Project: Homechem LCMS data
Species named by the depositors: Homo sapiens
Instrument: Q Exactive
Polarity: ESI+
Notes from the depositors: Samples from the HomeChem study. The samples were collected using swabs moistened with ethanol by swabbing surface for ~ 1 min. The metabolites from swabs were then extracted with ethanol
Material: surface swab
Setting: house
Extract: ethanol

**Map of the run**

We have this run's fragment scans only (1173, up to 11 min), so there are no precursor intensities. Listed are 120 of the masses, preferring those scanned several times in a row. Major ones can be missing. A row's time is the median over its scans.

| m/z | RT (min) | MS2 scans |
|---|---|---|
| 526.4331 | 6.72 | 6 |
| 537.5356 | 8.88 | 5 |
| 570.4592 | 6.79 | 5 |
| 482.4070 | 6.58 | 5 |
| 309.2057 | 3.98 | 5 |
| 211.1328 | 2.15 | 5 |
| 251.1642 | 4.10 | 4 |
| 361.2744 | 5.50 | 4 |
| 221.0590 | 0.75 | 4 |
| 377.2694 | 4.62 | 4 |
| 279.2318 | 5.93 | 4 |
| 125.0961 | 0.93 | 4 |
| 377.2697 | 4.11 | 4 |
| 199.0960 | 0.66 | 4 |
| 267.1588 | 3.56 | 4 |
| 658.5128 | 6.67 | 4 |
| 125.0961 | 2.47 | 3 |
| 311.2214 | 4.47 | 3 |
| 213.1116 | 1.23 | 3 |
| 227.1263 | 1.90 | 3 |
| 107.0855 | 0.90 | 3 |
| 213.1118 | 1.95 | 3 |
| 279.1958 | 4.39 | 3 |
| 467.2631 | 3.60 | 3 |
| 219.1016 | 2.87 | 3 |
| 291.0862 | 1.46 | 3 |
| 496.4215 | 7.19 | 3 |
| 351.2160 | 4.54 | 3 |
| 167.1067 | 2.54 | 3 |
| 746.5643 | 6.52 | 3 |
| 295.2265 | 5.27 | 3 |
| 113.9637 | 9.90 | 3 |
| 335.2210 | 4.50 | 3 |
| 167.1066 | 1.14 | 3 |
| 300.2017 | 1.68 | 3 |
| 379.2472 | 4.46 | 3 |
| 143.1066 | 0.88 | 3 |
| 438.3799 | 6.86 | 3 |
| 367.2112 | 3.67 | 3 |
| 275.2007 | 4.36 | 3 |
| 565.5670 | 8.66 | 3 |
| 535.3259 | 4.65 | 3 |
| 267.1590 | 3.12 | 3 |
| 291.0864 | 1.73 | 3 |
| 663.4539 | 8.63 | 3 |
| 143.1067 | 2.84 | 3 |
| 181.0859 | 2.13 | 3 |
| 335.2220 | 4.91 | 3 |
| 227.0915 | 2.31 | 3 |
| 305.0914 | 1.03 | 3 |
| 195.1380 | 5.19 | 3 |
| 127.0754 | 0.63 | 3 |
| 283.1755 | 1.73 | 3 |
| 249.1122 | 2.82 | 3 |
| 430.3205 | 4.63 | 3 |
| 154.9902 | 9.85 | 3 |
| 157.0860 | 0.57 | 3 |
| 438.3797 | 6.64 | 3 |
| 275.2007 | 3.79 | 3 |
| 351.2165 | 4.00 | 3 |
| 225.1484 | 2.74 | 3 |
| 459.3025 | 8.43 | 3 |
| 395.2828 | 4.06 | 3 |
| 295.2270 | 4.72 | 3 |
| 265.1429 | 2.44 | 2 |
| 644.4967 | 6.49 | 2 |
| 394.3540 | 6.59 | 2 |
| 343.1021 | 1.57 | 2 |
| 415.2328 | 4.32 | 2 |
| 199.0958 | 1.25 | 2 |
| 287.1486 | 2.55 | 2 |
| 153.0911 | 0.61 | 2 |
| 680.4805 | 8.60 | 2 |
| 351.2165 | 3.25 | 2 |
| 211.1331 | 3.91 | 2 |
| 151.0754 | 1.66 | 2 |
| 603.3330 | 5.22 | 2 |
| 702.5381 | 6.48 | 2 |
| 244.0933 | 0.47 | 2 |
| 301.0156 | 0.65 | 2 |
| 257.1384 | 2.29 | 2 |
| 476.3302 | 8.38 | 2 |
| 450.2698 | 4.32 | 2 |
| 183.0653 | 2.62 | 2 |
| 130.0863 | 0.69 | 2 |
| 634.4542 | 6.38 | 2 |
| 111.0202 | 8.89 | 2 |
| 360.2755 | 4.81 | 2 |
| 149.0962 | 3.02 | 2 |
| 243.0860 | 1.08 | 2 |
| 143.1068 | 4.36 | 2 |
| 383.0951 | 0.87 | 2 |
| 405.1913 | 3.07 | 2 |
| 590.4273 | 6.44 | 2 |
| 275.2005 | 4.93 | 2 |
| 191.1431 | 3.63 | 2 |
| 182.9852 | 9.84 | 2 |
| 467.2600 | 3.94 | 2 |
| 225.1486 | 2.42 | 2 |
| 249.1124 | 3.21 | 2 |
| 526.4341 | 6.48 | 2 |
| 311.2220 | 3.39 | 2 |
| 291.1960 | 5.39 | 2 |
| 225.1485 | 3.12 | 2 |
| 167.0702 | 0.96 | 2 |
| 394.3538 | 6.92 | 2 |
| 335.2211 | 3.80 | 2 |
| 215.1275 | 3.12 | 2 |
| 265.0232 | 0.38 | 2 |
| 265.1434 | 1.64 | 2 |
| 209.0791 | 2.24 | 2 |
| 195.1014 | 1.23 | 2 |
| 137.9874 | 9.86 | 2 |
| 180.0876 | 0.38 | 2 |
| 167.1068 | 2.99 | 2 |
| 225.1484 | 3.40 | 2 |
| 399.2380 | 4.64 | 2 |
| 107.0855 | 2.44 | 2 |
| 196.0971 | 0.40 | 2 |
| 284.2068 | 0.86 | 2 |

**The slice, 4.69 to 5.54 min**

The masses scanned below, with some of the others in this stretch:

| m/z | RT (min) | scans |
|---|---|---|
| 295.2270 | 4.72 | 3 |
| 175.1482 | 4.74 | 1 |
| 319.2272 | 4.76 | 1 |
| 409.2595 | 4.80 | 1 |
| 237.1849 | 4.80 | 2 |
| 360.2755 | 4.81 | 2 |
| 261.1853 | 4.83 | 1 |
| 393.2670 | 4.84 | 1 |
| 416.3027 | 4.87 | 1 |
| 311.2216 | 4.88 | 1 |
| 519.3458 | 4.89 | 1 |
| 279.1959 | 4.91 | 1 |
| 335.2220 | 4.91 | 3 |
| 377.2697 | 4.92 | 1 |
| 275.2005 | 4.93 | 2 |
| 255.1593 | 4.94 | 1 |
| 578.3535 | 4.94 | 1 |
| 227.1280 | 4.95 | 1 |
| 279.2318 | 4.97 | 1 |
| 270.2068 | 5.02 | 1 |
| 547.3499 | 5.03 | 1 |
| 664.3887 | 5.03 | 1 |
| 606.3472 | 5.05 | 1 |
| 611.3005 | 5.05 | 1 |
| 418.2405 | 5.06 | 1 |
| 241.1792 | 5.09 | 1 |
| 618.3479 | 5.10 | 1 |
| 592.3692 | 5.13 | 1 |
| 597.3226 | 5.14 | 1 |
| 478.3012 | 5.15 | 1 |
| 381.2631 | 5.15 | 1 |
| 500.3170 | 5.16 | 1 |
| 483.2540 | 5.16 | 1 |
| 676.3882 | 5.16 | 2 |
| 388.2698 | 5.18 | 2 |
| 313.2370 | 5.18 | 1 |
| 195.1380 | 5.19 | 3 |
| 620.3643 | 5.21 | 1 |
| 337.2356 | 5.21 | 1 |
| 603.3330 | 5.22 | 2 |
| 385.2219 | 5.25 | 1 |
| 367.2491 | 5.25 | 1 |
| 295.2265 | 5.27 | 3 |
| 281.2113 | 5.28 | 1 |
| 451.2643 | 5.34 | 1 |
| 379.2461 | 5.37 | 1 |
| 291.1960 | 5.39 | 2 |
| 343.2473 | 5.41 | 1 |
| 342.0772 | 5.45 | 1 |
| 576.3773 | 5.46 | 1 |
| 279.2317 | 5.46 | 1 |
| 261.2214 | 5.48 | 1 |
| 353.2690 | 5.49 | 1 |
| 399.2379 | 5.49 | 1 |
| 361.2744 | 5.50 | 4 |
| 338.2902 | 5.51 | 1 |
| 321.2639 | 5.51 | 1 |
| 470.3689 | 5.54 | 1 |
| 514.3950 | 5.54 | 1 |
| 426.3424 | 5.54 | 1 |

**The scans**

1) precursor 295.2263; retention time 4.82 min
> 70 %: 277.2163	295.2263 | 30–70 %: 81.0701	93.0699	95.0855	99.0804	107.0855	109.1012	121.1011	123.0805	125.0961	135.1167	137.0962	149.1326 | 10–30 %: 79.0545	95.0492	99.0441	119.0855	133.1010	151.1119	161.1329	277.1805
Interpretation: Composition C18H31O3+; not identified further. Estimated probability 1.00.
Peak formulas, by exact mass:
79.0545 C6H7+
81.0701 C6H9+
93.0699 C7H9+
95.0492 C6H7O+
95.0855 C7H11+
99.0441 C5H7O2+
99.0804 C6H11O+
107.0855 C8H11+
109.1012 C8H13+
119.0855 C9H11+
121.1011 C9H13+
123.0805 C8H11O+
125.0961 C8H13O+
133.1010 C10H13+
135.1167 C10H15+
137.0962 C9H13O+
149.1326 C11H17+
151.1119 C10H15O+
161.1329 C12H17+
277.2163 C18H29O2+
295.2263 precursor

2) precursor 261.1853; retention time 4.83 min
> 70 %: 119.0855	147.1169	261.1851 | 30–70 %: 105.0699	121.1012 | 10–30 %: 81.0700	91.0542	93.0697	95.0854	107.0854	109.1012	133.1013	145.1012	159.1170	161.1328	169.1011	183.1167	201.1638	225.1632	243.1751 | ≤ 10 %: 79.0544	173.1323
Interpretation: Composition C17H25O2+; not identified further. Estimated probability 1.00.
Peak formulas, by exact mass:
79.0544 C6H7+
81.0700 C6H9+
91.0542 C7H7+
93.0697 C7H9+
95.0854 C7H11+
105.0699 C8H9+
107.0854 C8H11+
109.1012 C8H13+
119.0855 C9H11+
121.1012 C9H13+
133.1013 C10H13+
145.1012 C11H13+
147.1169 C11H15+
159.1170 C12H15+
161.1328 C12H17+
173.1323 C13H17+
183.1167 C14H15+
201.1638 C15H21+
225.1632 C17H21+
243.1751 C17H23O+
261.1851 precursor

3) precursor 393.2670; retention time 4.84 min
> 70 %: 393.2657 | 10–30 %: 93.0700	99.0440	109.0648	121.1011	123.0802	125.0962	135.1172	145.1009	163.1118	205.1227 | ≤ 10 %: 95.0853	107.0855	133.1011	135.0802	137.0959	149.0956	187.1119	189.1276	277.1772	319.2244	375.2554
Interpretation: Ion C20H41O5S+; neutral C20H40O5S, RDBE 1; structure open.
Peak formulas, by exact mass:
93.0700 C7H9+
95.0853 C7H11+
99.0440 C5H7O2+
107.0855 C8H11+
109.0648 C7H9O+
121.1011 C9H13+
123.0802 C8H11O+
125.0962 C8H13O+
133.1011 C10H13+
135.0802 C9H11O+
135.1172 C10H15+
137.0959 C9H13O+
145.1009 C11H13+
149.0956 C10H13O+
163.1118 C11H15O+
187.1119 C13H15O+
189.1276 C13H17O+
205.1227 C13H17O2+
375.2554 C20H39O4S+
393.2657 precursor

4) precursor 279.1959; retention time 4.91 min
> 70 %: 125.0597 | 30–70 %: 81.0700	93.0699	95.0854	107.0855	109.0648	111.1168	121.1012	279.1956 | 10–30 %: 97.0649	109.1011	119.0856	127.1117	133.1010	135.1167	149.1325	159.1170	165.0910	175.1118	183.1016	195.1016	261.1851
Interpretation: Composition C17H27O3+; not identified further. Estimated probability 1.00.
Peak formulas, by exact mass:
81.0700 C6H9+
93.0699 C7H9+
95.0854 C7H11+
97.0649 C6H9O+
107.0855 C8H11+
109.0648 C7H9O+
109.1011 C8H13+
111.1168 C8H15+
119.0856 C9H11+
121.1012 C9H13+
125.0597 C7H9O2+
127.1117 C8H15O+
133.1010 C10H13+
135.1167 C10H15+
149.1325 C11H17+
159.1170 C12H15+
165.0910 C10H13O2+
175.1118 C12H15O+
183.1016 C10H15O3+
195.1016 C11H15O3+
261.1851 C17H25O2+
279.1956 precursor

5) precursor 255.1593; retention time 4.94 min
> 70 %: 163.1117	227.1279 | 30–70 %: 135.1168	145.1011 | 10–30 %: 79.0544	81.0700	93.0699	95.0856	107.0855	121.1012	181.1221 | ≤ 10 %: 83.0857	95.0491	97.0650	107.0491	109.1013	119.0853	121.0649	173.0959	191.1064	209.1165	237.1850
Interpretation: Composition C14H23O4+; not identified further. Estimated probability 1.00.
Peak formulas, by exact mass:
79.0544 C6H7+
81.0700 C6H9+
83.0857 C6H11+
93.0699 C7H9+
95.0491 C6H7O+
95.0856 C7H11+
97.0650 C6H9O+
107.0491 C7H7O+
107.0855 C8H11+
109.1013 C8H13+
119.0853 C9H11+
121.0649 C8H9O+
121.1012 C9H13+
135.1168 C10H15+
145.1011 C11H13+
163.1117 C11H15O+
173.0959 C12H13O+
181.1221 C11H17O2+
191.1064 C12H15O2+
209.1165 C12H17O3+
227.1279 C12H19O4+

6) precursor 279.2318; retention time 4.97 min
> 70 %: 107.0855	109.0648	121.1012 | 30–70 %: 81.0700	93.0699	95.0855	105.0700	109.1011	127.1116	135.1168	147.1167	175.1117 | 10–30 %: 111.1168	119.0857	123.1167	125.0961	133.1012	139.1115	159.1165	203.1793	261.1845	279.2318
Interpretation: Composition C18H31O2+; not identified further. Estimated probability 1.00.
Peak formulas, by exact mass:
81.0700 C6H9+
93.0699 C7H9+
95.0855 C7H11+
105.0700 C8H9+
107.0855 C8H11+
109.0648 C7H9O+
109.1011 C8H13+
111.1168 C8H15+
119.0857 C9H11+
121.1012 C9H13+
123.1167 C9H15+
125.0961 C8H13O+
127.1116 C8H15O+
133.1012 C10H13+
135.1168 C10H15+
139.1115 C9H15O+
147.1167 C11H15+
203.1793 C15H23+
279.2318 precursor

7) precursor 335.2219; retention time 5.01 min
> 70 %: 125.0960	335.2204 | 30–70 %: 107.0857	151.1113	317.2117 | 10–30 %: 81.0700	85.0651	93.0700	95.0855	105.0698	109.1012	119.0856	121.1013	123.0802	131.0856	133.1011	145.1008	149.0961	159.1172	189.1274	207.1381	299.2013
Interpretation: Composition C20H31O4+; not identified further. Estimated probability 1.00.
Peak formulas, by exact mass:
81.0700 C6H9+
85.0651 C5H9O+
93.0700 C7H9+
95.0855 C7H11+
105.0698 C8H9+
107.0857 C8H11+
109.1012 C8H13+
119.0856 C9H11+
121.1013 C9H13+
123.0802 C8H11O+
125.0960 C8H13O+
131.0856 C10H11+
133.1011 C10H13+
145.1008 C11H13+
149.0961 C10H13O+
151.1113 C10H15O+
159.1172 C12H15+
189.1274 C13H17O+
207.1381 C13H19O2+
299.2013 C20H27O2+
317.2117 C20H29O3+
335.2204 precursor

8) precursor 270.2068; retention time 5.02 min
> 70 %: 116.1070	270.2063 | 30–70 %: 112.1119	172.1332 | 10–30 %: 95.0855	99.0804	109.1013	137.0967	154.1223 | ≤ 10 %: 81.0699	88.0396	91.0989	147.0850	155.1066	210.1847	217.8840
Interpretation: Composition C15H28NO3+; not identified further. Estimated probability 1.00. Likely class: Fatty Acyls.
Peak formulas, by exact mass:
81.0699 C6H9+
88.0396 C3H6NO2+
95.0855 C7H11+
99.0804 C6H11O+
109.1013 C8H13+
112.1119 C7H14N+
116.1070 C6H14NO+
137.0967 C9H13O+
154.1223 C9H16NO+
155.1066 C9H15O2+
172.1332 C9H18NO2+
210.1847 C13H24NO+
270.2063 precursor

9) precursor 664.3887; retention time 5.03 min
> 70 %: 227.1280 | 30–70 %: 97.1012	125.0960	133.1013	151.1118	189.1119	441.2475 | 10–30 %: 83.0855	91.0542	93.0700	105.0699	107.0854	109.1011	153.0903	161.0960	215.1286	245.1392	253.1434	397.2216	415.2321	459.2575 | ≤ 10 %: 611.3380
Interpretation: Likely formula C32H54O13 ([M+NH4]+, ion C32H58NO13+). Estimated probability 0.99.
Peak formulas, by exact mass:
83.0855 C6H11+
91.0542 C7H7+
93.0700 C7H9+
97.1012 C7H13+
105.0699 C8H9+
107.0854 C8H11+
109.1011 C8H13+
125.0960 C8H13O+
133.1013 C10H13+
151.1118 C10H15O+
153.0903 C9H13O2+
161.0960 C11H13O+
189.1119 C9H17O4+
215.1286 C11H19O4+
227.1280 C12H19O4+
245.1392 C12H21O5+
253.1434 C14H21O4+
397.2216 C21H33O7+
415.2321 C21H35O8+
441.2475 C23H37O8+
459.2575 C23H39O9+

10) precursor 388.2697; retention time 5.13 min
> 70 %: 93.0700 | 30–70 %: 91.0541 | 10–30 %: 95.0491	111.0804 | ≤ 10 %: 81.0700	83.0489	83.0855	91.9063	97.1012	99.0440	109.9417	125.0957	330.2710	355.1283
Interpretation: Composition C20H38NO6+; not identified further. Estimated probability 0.91.
Peak formulas, by exact mass:
81.0700 C6H9+
83.0489 C5H7O+
83.0855 C6H11+
91.0541 C7H7+
93.0700 C7H9+
95.0491 C6H7O+
97.1012 C7H13+
99.0440 C5H7O2+
111.0804 C7H11O+
125.0957 C8H13O+

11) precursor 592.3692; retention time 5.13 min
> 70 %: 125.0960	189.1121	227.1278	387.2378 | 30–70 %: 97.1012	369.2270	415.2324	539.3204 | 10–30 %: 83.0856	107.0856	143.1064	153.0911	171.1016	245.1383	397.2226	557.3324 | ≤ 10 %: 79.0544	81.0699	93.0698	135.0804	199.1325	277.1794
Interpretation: Likely formula C29H50O11 ([M+NH4]+, ion C29H54NO11+). Estimated probability 0.99.
Peak formulas, by exact mass:
79.0544 C6H7+
81.0699 C6H9+
83.0856 C6H11+
93.0698 C7H9+
97.1012 C7H13+
107.0856 C8H11+
125.0960 C8H13O+
135.0804 C9H11O+
143.1064 C8H15O2+
153.0911 C9H13O2+
171.1016 C9H15O3+
189.1121 C9H17O4+
199.1325 C11H19O3+
227.1278 C12H19O4+
245.1383 C12H21O5+
277.1794 C17H25O3+
369.2270 C20H33O6+
387.2378 C20H35O7+
415.2324 C21H35O8+
539.3204 C29H47O9+
557.3324 C29H49O10+

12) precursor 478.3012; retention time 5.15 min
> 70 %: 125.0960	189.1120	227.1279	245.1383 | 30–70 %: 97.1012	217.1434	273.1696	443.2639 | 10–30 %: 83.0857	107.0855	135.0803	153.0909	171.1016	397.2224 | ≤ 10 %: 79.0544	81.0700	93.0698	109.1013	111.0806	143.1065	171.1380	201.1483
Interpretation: Likely formula C23H40O9 ([M+NH4]+, ion C23H44NO9+). Estimated probability 0.99.
Structure candidates for C23H40O9 [M+NH4]+, most likely first:
CCOC(=O)CCCCCCCC(=O)OCC(O)COC(=O)CCCCCCCC(=O)O (in silico): 0.08
CCOC(=O)CCCCCCCC(=O)OCC(CO)OC(=O)CCCCCCCC(=O)O (in silico): 0.06
CCOC(=O)CCCCCCCC(=O)OC(CO)COC(=O)CCCCCCCC(=O)O (in silico): 0.03
not listed: 0.83
Peak formulas, by exact mass:
79.0544 C6H7+
81.0700 C6H9+
83.0857 C6H11+
93.0698 C7H9+
97.1012 C7H13+
107.0855 C8H11+
109.1013 C8H13+
111.0806 C7H11O+
125.0960 C8H13O+
135.0803 C9H11O+
143.1065 C8H15O2+
153.0909 C9H13O2+
171.1016 C9H15O3+
171.1380 C10H19O2+
189.1120 C9H17O4+
217.1434 C11H21O4+
227.1279 C12H19O4+
245.1383 C12H21O5+
273.1696 C14H25O5+
397.2224 C21H33O7+
443.2639 C23H39O8+

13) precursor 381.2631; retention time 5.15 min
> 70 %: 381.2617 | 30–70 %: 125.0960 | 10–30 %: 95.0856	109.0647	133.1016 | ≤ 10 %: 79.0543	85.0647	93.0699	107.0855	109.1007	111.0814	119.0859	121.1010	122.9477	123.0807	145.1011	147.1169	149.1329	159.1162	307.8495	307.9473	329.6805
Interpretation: Composition C22H37O5+; not identified further. Estimated probability 0.93.
Peak formulas, by exact mass:
79.0543 C6H7+
85.0647 C5H9O+
93.0699 C7H9+
95.0856 C7H11+
107.0855 C8H11+
109.0647 C7H9O+
109.1007 C8H13+
111.0814 C7H11O+
119.0859 C9H11+
121.1010 C9H13+
123.0807 C8H11O+
125.0960 C8H13O+
133.1016 C10H13+
145.1011 C11H13+
147.1169 C11H15+
149.1329 C11H17+
159.1162 C12H15+
381.2617 precursor

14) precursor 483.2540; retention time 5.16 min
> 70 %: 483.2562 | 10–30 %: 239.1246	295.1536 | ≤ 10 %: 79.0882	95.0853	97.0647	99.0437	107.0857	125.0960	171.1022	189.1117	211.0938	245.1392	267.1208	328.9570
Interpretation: Likely formula C23H40O9 ([M+Na]+, ion C23H40NaO9+). Estimated probability 0.94.
Structure candidates for C23H40O9 [M+Na]+, most likely first:
CCOC(=O)CCCCCCCC(=O)OCC(CO)OC(=O)CCCCCCCC(=O)O (in silico): 0.07
CCOC(=O)CCCCCCCC(=O)OCC(O)COC(=O)CCCCCCCC(=O)O (in silico): 0.03
not listed: 0.90
Peak formulas, by exact mass:
95.0853 C7H11+
97.0647 C6H9O+
99.0437 C5H7O2+
107.0857 C8H11+
125.0960 C8H13O+
171.1022 C9H15O3+
189.1117 C9H17O4+
211.0938 C9H16NaO4+
239.1246 C11H20NaO4+
245.1392 C12H21O5+
267.1208 C12H20NaO5+
295.1536 C16H23O5+
483.2562 precursor

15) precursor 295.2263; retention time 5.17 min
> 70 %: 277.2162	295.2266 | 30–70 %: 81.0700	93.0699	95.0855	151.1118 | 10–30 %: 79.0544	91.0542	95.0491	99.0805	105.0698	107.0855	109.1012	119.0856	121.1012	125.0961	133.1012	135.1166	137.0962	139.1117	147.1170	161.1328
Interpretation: Likely formula C18H30O3 ([M+H]+, ion C18H31O3+). Estimated probability 0.89.
Peak formulas, by exact mass:
79.0544 C6H7+
81.0700 C6H9+
91.0542 C7H7+
93.0699 C7H9+
95.0491 C6H7O+
95.0855 C7H11+
99.0805 C6H11O+
105.0698 C8H9+
107.0855 C8H11+
109.1012 C8H13+
119.0856 C9H11+
121.1012 C9H13+
125.0961 C8H13O+
133.1012 C10H13+
135.1166 C10H15+
137.0962 C9H13O+
139.1117 C9H15O+
147.1170 C11H15+
151.1118 C10H15O+
161.1328 C12H17+
277.2162 C18H29O2+
295.2266 precursor

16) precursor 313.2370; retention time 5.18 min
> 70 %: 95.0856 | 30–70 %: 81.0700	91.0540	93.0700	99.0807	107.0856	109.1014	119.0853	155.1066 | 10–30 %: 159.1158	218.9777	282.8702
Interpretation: Likely formula C18H32O4 ([M+H]+, ion C18H33O4+). Estimated probability 0.91.
Peak formulas, by exact mass:
81.0700 C6H9+
91.0540 C7H7+
93.0700 C7H9+
95.0856 C7H11+
99.0807 C6H11O+
107.0856 C8H11+
109.1014 C8H13+
119.0853 C9H11+
155.1066 C9H15O2+

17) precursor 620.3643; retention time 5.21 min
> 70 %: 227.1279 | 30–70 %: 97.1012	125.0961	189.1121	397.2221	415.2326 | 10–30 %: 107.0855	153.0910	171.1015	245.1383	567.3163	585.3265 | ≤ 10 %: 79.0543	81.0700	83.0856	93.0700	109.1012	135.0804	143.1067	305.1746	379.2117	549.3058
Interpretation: Tentative composition C30H54NO12+.
Peak formulas, by exact mass:
79.0543 C6H7+
83.0856 C6H11+
97.1012 C7H13+
107.0855 C8H11+
125.0961 C8H13O+
135.0804 C9H11O+
153.0910 C9H13O2+
171.1015 C9H15O3+
189.1121 C9H17O4+
227.1279 C12H19O4+
245.1383 C12H21O5+
397.2221 C21H33O7+
415.2326 C21H35O8+
549.3058 C30H45O9+
567.3163 C30H47O10+
585.3265 C30H49O11+

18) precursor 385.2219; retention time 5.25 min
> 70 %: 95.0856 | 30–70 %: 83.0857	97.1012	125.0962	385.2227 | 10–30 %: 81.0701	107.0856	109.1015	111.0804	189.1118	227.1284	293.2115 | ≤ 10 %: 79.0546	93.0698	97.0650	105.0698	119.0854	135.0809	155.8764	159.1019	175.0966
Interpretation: The ion is best explained as C20H33O7+.
Peak formulas, by exact mass:
79.0546 C6H7+
81.0701 C6H9+
83.0857 C6H11+
93.0698 C7H9+
95.0856 C7H11+
97.0650 C6H9O+
97.1012 C7H13+
105.0698 C8H9+
107.0856 C8H11+
109.1015 C8H13+
111.0804 C7H11O+
119.0854 C9H11+
125.0962 C8H13O+
135.0809 C9H11O+
159.1019 C8H15O3+
175.0966 C8H15O4+
189.1118 C9H17O4+
227.1284 C12H19O4+
293.2115 C18H29O3+
385.2227 precursor

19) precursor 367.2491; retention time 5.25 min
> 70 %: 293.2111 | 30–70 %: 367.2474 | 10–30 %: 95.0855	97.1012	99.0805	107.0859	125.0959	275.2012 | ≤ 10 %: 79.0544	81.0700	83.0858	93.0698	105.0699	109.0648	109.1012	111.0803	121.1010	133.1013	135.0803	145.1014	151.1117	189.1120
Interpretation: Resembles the [M+H-H2O]+ spectrum of FA 18:2;O3 (m/z 311.2217); the precursor differs by +C3H4O. 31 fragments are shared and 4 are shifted. Ion formula C21H35O5+. The scaffold is a hypothesis.
Peak formulas, by exact mass:
79.0544 C6H7+
81.0700 C6H9+
83.0858 C6H11+
93.0698 C7H9+
95.0855 C7H11+
97.1012 C7H13+
105.0699 C8H9+
107.0859 C8H11+
109.0648 C7H9O+
109.1012 C8H13+
111.0803 C7H11O+
121.1010 C9H13+
125.0959 C8H13O+
133.1013 C10H13+
135.0803 C9H11O+
145.1014 C11H13+
151.1117 C10H15O+
275.2012 C18H27O2+
293.2111 C18H29O3+
367.2474 precursor

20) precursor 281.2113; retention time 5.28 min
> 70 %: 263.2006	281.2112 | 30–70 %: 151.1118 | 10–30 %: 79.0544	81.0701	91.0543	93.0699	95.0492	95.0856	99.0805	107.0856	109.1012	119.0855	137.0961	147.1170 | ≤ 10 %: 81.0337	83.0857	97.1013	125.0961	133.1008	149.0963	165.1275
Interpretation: Likely formula C17H28O3 ([M+H]+, ion C17H29O3+). Estimated probability 0.95.
Peak formulas, by exact mass:
79.0544 C6H7+
81.0337 C5H5O+
81.0701 C6H9+
83.0857 C6H11+
91.0543 C7H7+
93.0699 C7H9+
95.0492 C6H7O+
95.0856 C7H11+
97.1013 C7H13+
99.0805 C6H11O+
107.0856 C8H11+
109.1012 C8H13+
119.0855 C9H11+
125.0961 C8H13O+
133.1008 C10H13+
137.0961 C9H13O+
147.1170 C11H15+
149.0963 C10H13O+
151.1118 C10H15O+
165.1275 C11H17O+
263.2006 C17H27O2+
281.2112 precursor

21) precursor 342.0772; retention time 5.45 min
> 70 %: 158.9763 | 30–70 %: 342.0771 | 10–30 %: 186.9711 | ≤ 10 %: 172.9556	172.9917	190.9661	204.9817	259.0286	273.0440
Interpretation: Putatively Propiconazole (C15H17Cl2N3O2, [M+H]+): CCCC1COC(Cn2cncn2)(c2ccc(Cl)cc2Cl)O1.
Peak formulas, by exact mass:
158.9763 C7H5Cl2+
172.9556 C7H3Cl2O+
186.9711 C8H5Cl2O+
190.9661 C7H5Cl2O2+
204.9817 C8H7Cl2O2+
259.0286 C12H13Cl2O2+ (*C1(c2ccc(Cl)cc2Cl)OCC(CCC)O1)
273.0440 C13H15Cl2O2+ (*CC1(c2ccc(Cl)cc2Cl)OCC(CCC)O1)
342.0771 precursor

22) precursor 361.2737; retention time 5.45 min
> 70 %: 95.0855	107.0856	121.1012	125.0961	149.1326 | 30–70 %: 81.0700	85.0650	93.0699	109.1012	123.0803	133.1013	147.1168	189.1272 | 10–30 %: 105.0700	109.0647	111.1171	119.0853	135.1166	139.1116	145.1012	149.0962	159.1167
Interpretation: Composition C23H37O3+; not identified further. Estimated probability 0.99.
Peak formulas, by exact mass:
81.0700 C6H9+
85.0650 C5H9O+
93.0699 C7H9+
95.0855 C7H11+
105.0700 C8H9+
107.0856 C8H11+
109.0647 C7H9O+
109.1012 C8H13+
111.1171 C8H15+
119.0853 C9H11+
121.1012 C9H13+
123.0803 C8H11O+
125.0961 C8H13O+
133.1013 C10H13+
135.1166 C10H15+
139.1116 C9H15O+
145.1012 C11H13+
147.1168 C11H15+
149.0962 C10H13O+
149.1326 C11H17+
159.1167 C12H15+
189.1272 C13H17O+

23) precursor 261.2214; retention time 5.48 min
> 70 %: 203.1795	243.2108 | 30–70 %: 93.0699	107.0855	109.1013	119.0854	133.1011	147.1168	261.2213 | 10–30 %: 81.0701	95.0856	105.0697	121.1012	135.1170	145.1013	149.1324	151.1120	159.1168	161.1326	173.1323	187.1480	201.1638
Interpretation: Composition C18H29O+; not identified further. Possibly formed in the source. Estimated probability 1.00.
Peak formulas, by exact mass:
81.0701 C6H9+
93.0699 C7H9+
95.0856 C7H11+
105.0697 C8H9+
107.0855 C8H11+
109.1013 C8H13+
119.0854 C9H11+
121.1012 C9H13+
133.1011 C10H13+
135.1170 C10H15+
145.1013 C11H13+
147.1168 C11H15+
149.1324 C11H17+
151.1120 C10H15O+
159.1168 C12H15+
161.1326 C12H17+
173.1323 C13H17+
187.1480 C14H19+
201.1638 C15H21+
203.1795 C15H23+
243.2108 C18H27+
261.2213 precursor

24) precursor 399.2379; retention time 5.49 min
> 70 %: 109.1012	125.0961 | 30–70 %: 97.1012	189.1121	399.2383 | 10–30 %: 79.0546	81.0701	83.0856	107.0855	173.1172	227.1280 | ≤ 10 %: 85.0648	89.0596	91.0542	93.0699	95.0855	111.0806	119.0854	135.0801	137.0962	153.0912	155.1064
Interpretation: Composition C21H35O7+; not identified further. Estimated probability 0.94.
Peak formulas, by exact mass:
79.0546 C6H7+
81.0701 C6H9+
83.0856 C6H11+
85.0648 C5H9O+
89.0596 C4H9O2+
91.0542 C7H7+
93.0699 C7H9+
95.0855 C7H11+
97.1012 C7H13+
107.0855 C8H11+
109.1012 C8H13+
111.0806 C7H11O+
119.0854 C9H11+
125.0961 C8H13O+
135.0801 C9H11O+
137.0962 C9H13O+
153.0912 C9H13O2+
155.1064 C9H15O2+
173.1172 C9H17O3+
189.1121 C9H17O4+
227.1280 C12H19O4+
399.2383 precursor

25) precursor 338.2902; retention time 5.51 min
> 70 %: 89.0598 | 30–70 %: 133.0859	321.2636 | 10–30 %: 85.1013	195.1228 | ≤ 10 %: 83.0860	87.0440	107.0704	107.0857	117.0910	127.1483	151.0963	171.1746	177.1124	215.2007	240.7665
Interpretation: Likely formula C17H36O5 ([M+NH4]+, ion C17H40NO5+). Estimated probability 1.00.
Structure candidates for C17H36O5 [M+NH4]+, most likely first:
2-[2-[2-(2-nonoxyethoxy)ethoxy]ethoxy]ethanol, CCCCCCCCCOCCOCCOCCOCCO: 0.34
2-[2-[2-[2-(7-methyloctoxy)ethoxy]ethoxy]ethoxy]ethanol, CC(C)CCCCCCOCCOCCOCCOCCO: 0.06
not listed: 0.60
Peak formulas, by exact mass:
85.1013 C6H13+
107.0704 C4H11O3+
151.0963 C6H15O4+
195.1228 C8H19O5+
321.2636 C17H37O5+

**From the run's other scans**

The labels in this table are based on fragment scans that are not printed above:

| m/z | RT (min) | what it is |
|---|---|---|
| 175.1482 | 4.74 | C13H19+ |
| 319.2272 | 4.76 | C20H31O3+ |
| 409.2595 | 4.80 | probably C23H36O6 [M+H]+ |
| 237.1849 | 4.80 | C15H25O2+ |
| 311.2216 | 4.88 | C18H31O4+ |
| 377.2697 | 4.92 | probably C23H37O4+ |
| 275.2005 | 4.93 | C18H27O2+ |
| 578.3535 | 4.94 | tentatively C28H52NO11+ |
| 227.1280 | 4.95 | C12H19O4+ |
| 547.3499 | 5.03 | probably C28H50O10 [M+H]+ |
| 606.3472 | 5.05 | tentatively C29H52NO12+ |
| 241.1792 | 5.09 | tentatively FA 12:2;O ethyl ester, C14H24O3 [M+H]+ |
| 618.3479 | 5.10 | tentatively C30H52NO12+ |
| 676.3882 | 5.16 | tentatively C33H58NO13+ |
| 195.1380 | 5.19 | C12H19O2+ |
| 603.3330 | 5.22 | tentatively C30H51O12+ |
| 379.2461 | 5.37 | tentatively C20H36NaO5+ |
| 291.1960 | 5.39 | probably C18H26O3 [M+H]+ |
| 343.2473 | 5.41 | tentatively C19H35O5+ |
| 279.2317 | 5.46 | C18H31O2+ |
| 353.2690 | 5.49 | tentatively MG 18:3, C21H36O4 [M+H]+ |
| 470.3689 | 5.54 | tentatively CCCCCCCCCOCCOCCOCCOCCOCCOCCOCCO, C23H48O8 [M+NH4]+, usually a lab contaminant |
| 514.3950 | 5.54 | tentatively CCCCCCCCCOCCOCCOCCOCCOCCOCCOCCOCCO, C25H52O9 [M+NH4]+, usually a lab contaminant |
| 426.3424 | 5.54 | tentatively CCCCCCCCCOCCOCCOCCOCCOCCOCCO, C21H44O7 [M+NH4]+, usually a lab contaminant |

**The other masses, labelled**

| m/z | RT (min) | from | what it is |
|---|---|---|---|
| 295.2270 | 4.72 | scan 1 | C18H31O3+ |
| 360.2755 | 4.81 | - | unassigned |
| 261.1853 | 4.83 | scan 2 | C17H25O2+ |
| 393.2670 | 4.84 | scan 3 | C20H41O5S+ |
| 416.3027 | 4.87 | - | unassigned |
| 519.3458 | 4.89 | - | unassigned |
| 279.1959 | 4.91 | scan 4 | C17H27O3+ |
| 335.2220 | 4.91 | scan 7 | C20H31O4+ |
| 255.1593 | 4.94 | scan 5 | C14H23O4+ |
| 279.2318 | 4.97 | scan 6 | C18H31O2+ |
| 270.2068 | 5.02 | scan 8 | C15H28NO3+ |
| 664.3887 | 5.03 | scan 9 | probably C32H54O13 [M+NH4]+ |
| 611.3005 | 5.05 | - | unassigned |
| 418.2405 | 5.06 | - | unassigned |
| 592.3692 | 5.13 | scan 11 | probably C29H50O11 [M+NH4]+ |
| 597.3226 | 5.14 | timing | probably [M+Na]+ of the molecule that gives 592.3692 (C29H50O11) |
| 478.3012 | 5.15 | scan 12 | probably C23H40O9 [M+NH4]+ |
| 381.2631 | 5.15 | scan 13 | C22H37O5+ |
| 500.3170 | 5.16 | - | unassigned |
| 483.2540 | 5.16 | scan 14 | probably C23H40O9 [M+Na]+ |
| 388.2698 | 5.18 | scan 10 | C20H38NO6+ |
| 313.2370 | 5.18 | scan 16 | probably C18H32O4 [M+H]+ |
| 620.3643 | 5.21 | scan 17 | tentatively C30H54NO12+ |
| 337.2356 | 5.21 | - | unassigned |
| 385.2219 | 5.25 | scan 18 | C20H33O7+ |
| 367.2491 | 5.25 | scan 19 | C21H35O5+ |
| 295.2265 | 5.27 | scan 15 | probably C18H30O3 [M+H]+ |
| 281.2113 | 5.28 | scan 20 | probably C17H28O3 [M+H]+ |
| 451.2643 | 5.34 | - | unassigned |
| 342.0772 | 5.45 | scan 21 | putatively Propiconazole, C15H17Cl2N3O2 [M+H]+ |
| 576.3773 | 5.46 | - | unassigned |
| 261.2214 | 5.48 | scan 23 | C18H29O+ |
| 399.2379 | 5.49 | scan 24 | C21H35O7+ |
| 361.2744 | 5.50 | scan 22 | C23H37O3+ |
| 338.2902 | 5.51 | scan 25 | probably C17H36O5 [M+NH4]+, in a PEG-type series, so probably a contaminant |
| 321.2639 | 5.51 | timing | probably [M+H]+ of the molecule that gives 338.2902 (C17H36O5), in a PEG-type series, so probably a contaminant |

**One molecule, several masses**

- At 5.13 min, 2 masses probably come from one molecule, C29H50O11: 592.3692 [M+NH4]+ and 597.3226 [M+Na]+.
- At 5.51 min, 2 masses probably come from one molecule, C17H36O5, in a PEG-type series, so probably a contaminant: 338.2902 [M+NH4]+ and 321.2639 [M+H]+.